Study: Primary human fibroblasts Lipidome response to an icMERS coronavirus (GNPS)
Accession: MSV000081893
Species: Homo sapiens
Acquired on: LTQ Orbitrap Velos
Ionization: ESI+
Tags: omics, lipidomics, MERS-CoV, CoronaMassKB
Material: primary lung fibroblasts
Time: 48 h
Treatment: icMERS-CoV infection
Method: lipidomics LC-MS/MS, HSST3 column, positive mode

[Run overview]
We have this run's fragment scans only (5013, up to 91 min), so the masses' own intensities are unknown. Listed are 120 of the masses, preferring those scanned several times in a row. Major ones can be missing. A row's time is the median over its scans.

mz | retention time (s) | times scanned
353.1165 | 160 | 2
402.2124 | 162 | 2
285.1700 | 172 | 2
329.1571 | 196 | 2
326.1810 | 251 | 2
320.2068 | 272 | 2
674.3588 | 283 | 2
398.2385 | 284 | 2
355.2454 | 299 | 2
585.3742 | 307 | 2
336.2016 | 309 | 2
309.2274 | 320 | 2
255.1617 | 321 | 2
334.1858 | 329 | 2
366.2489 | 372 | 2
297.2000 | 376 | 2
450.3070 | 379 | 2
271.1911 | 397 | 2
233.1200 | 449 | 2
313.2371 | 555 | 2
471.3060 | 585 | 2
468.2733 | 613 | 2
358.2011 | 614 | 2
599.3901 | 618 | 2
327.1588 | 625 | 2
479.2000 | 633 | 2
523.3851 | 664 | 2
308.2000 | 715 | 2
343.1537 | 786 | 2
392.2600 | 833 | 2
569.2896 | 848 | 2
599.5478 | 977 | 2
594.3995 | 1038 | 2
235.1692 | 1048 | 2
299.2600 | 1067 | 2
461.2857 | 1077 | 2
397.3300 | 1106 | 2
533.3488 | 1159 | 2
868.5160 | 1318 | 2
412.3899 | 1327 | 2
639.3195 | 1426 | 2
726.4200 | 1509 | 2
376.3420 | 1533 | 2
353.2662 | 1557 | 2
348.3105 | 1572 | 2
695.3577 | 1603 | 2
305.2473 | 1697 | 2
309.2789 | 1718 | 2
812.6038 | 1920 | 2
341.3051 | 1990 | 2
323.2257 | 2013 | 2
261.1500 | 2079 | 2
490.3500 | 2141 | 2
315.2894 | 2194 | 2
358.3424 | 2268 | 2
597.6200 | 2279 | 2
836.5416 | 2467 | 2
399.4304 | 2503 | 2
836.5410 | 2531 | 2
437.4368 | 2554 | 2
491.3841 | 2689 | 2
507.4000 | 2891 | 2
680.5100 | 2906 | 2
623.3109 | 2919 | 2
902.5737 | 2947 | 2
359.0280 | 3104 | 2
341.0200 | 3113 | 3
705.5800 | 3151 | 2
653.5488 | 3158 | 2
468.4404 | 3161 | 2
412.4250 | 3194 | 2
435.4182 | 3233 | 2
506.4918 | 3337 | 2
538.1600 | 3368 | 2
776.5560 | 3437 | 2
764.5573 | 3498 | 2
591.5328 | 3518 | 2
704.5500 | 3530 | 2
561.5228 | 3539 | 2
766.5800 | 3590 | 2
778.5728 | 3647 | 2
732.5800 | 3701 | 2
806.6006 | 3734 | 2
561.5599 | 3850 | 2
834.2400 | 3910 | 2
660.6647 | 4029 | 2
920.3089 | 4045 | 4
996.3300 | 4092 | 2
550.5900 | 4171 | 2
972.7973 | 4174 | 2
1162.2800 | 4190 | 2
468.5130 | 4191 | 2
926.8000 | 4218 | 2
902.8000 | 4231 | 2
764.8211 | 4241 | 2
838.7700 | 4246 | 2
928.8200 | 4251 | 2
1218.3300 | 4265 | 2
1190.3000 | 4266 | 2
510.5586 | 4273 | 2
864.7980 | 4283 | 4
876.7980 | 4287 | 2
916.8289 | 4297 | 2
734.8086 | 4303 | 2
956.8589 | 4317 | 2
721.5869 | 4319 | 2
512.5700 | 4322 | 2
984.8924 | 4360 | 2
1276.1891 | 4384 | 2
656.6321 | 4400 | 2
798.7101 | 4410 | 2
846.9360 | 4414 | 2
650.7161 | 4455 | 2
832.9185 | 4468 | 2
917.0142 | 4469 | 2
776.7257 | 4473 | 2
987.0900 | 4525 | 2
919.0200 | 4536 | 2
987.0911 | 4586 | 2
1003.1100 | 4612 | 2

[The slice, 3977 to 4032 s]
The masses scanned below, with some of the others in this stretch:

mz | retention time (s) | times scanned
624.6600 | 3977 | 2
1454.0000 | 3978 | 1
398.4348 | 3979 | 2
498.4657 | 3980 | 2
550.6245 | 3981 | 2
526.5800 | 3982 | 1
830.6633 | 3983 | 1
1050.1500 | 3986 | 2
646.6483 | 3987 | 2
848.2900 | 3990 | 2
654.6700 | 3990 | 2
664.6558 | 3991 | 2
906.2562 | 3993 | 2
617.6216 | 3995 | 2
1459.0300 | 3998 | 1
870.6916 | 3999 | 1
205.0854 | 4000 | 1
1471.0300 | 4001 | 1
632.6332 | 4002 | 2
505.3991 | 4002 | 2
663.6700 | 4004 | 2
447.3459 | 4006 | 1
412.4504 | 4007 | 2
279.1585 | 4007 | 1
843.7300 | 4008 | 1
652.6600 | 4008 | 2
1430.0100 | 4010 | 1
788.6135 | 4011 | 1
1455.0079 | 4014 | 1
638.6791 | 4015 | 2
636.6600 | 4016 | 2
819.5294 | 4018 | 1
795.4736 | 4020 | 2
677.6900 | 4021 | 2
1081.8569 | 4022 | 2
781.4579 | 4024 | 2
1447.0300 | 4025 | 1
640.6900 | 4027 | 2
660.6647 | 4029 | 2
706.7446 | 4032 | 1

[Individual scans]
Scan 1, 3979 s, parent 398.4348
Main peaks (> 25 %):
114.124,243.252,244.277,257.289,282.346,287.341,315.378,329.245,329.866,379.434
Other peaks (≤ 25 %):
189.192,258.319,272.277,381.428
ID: Ion formula probably C26H56NO+. A better scan would help confirm this.

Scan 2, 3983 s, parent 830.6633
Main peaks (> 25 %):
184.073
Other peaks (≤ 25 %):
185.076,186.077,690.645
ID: PC 39:1, C47H92NO8P, [M+H]+; phosphatidylcholine by its class-specific fragments.

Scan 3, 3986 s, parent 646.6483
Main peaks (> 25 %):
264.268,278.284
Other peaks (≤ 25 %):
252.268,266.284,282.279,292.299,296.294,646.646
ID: Cer 43:1;O2, C43H85NO3, [M+H-H2O]+; ceramide by its class-specific fragments.

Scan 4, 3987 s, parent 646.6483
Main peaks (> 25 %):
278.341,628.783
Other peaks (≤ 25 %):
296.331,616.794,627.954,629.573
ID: Composition C43H84NO2+; not identified further. A better scan would help confirm this. Some main peaks are unassigned, so the spectrum may be mixed.

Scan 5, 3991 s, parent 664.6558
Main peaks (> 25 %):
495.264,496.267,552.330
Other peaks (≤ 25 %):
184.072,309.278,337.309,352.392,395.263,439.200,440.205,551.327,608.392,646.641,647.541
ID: Ion formula probably C43H86NO3+. Some main peaks are unassigned, so the spectrum may be mixed.

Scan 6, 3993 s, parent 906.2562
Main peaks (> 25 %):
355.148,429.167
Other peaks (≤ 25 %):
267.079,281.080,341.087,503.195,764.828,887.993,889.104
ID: Reads as siloxane background ion. A better scan would help confirm this. Estimated probability 0.93.

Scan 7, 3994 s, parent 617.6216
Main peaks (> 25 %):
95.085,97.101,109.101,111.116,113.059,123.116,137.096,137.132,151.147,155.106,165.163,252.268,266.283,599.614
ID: Formula only (level 4): ion C42H81O2+; adduct uncertain.

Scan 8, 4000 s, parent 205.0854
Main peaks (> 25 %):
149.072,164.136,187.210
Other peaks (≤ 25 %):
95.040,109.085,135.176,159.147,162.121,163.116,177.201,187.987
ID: Composition C12H13O3+; not identified further. A better scan would help confirm this. Some main peaks are unassigned, so the spectrum may be mixed.

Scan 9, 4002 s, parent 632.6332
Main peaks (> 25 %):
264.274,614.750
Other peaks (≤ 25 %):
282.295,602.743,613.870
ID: Ion formula probably C42H82NO2+. Some main peaks are unassigned, so the spectrum may be mixed.

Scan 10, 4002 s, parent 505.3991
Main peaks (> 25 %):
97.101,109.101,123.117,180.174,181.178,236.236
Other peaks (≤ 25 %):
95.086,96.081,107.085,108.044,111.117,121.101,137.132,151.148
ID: Ion formula probably C30H53N2O4+. A better scan would help confirm this. Estimated probability 0.74.

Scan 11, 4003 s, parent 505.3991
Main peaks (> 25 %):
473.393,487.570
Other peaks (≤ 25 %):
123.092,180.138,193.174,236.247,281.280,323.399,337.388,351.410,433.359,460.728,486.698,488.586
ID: Ion formula probably C30H53N2O4+. A better scan would help confirm this.

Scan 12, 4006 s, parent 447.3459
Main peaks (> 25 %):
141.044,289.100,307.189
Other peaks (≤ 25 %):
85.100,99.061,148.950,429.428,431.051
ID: Ion formula probably C28H47O4+. A better scan would help confirm this. Some main peaks are unassigned, so the spectrum may be mixed.

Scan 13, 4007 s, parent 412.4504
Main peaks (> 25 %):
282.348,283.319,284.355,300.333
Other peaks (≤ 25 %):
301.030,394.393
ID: Composition C27H58NO+; not identified further. A better scan would help confirm this. Some main peaks are unassigned, so the spectrum may be mixed.

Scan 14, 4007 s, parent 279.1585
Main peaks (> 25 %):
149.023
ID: C16H23O4+; most likely C16H22O4 as [M+H]+. No structure assigned. Estimated probability 0.92. Likely class: Benzene and substituted derivatives. A better scan would help confirm this.

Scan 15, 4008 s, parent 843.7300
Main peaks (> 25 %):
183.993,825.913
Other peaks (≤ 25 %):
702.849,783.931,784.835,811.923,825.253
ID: Ion formula probably C49H100N2O6P+. A better scan would help confirm this.

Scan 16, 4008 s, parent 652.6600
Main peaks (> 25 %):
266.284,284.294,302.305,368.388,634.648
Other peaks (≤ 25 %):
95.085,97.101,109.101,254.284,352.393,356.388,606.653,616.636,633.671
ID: Losses from the precursor: H2O to 634.648, 2 H2O to 616.636. A weak lead: Cer 42:0;O2, C42H85NO3, [M+H]+. Estimated probability 0.52.

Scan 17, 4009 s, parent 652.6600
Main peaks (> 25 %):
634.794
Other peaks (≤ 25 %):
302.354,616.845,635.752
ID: Composition C42H86NO3+; not identified further. A better scan would help confirm this.

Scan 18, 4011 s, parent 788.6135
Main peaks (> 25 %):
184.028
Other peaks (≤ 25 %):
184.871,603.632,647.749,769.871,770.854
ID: A weak lead: PC 36:1, C44H86NO8P, [M+H]+. A better scan would help confirm this. Estimated probability 0.63.

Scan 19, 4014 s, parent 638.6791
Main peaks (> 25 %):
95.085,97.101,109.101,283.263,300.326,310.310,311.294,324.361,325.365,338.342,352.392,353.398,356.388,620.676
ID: Small ions: 109.101 C8H13+, 97.101 C7H13+, 95.085 C7H11+. Tentative formulas, best first: C42H88NO2+ 0.56. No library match.

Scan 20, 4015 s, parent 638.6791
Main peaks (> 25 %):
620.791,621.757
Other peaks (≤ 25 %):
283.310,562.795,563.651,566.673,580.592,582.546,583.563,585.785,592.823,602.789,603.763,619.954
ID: Ion formula probably C42H88NO2+. A better scan would help confirm this.

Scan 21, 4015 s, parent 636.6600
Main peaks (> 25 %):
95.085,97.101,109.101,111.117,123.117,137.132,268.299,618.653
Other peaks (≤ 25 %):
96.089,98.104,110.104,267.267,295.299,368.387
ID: Composition C42H86NO2+; not identified further. Estimated probability 0.93.

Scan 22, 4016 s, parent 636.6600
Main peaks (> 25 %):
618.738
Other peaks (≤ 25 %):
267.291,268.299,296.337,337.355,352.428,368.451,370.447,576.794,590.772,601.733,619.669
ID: Composition C42H86NO2+; not identified further. A better scan would help confirm this.

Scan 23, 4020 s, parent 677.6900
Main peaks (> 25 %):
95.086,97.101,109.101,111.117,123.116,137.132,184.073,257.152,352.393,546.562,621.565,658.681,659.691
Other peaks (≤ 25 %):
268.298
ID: Small ions: 137.132 C10H17+, 123.116 C9H15+, 109.101 C8H13+, 97.101 C7H13+, 95.086 C7H11+. No formula scored well. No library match.

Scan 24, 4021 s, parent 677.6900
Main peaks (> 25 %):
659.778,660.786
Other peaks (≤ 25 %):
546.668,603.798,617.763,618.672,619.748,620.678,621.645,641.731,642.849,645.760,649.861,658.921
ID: Ion formula probably C44H89N2O2+. A better scan would help confirm this.

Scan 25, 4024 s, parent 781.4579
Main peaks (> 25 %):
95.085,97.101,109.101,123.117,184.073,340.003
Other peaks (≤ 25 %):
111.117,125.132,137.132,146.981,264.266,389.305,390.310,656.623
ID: Small ions: 123.117 C9H15+, 111.117 C8H15+, 109.101 C8H13+, 97.101 C7H13+, 95.085 C7H11+. No formula scored well. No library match.

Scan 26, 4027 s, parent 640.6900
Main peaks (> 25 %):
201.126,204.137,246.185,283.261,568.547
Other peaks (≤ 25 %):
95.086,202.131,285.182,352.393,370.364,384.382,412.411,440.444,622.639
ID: Small ions: 95.086 C7H11+. No formula scored well. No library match.

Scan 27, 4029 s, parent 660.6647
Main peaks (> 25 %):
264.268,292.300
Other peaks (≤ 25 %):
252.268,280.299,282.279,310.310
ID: Fragments are those of a ceramide. Mass fits Cer 44:1;O2, C44H87NO3, as [M+H-H2O]+.

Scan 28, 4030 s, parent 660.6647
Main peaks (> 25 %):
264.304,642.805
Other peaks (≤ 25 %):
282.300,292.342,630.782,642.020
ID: Ion formula probably C44H86NO2+. A better scan would help confirm this. Some main peaks are unassigned, so the spectrum may be mixed.

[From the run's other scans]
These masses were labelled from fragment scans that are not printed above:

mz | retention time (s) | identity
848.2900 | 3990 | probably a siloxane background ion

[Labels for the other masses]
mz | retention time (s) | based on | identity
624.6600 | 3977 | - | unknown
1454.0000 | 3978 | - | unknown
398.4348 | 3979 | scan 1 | tentatively C26H56NO+
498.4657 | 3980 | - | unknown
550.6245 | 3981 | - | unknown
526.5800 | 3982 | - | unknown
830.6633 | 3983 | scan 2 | PC 39:1, C47H92NO8P [M+H]+
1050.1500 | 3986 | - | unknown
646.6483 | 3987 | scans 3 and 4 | Cer 43:1;O2, C43H85NO3 [M+H-H2O]+
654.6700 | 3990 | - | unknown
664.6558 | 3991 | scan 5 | tentatively C43H86NO3+ (the spectrum may be mixed)
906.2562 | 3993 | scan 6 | probably a siloxane background ion
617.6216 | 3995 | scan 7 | C42H81O2+
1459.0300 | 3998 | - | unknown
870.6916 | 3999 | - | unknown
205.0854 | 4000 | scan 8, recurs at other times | probably C12H13O3+ (the spectrum may be mixed) (perhaps background, or a peak's tail)
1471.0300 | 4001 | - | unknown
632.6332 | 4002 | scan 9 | tentatively C42H82NO2+ (the spectrum may be mixed)
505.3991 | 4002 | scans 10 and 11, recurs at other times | tentatively C30H53N2O4+ (perhaps background, or a peak's tail)
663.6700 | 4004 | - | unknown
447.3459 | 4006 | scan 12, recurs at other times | tentatively C28H47O4+ (the spectrum may be mixed) (perhaps background, or a peak's tail)
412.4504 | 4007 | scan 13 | probably C27H58NO+ (the spectrum may be mixed)
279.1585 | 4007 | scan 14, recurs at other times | probably C16H22O4 [M+H]+ (perhaps background, or a peak's tail)
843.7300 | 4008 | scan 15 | tentatively C49H100N2O6P+
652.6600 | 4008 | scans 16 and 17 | tentatively Cer 42:0;O2, C42H85NO3 [M+H]+
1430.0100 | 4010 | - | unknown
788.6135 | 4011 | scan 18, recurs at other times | tentatively PC 36:1, C44H86NO8P [M+H]+ (perhaps background, or a peak's tail)
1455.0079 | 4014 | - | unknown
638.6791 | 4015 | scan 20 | tentatively C42H88NO2+
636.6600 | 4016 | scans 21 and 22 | C42H86NO2+
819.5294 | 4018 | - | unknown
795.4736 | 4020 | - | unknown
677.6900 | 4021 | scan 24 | tentatively C44H89N2O2+
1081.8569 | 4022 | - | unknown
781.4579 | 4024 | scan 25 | unknown
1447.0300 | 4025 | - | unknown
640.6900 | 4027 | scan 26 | unknown
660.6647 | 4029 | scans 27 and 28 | Cer 44:1;O2, C44H87NO3 [M+H-H2O]+
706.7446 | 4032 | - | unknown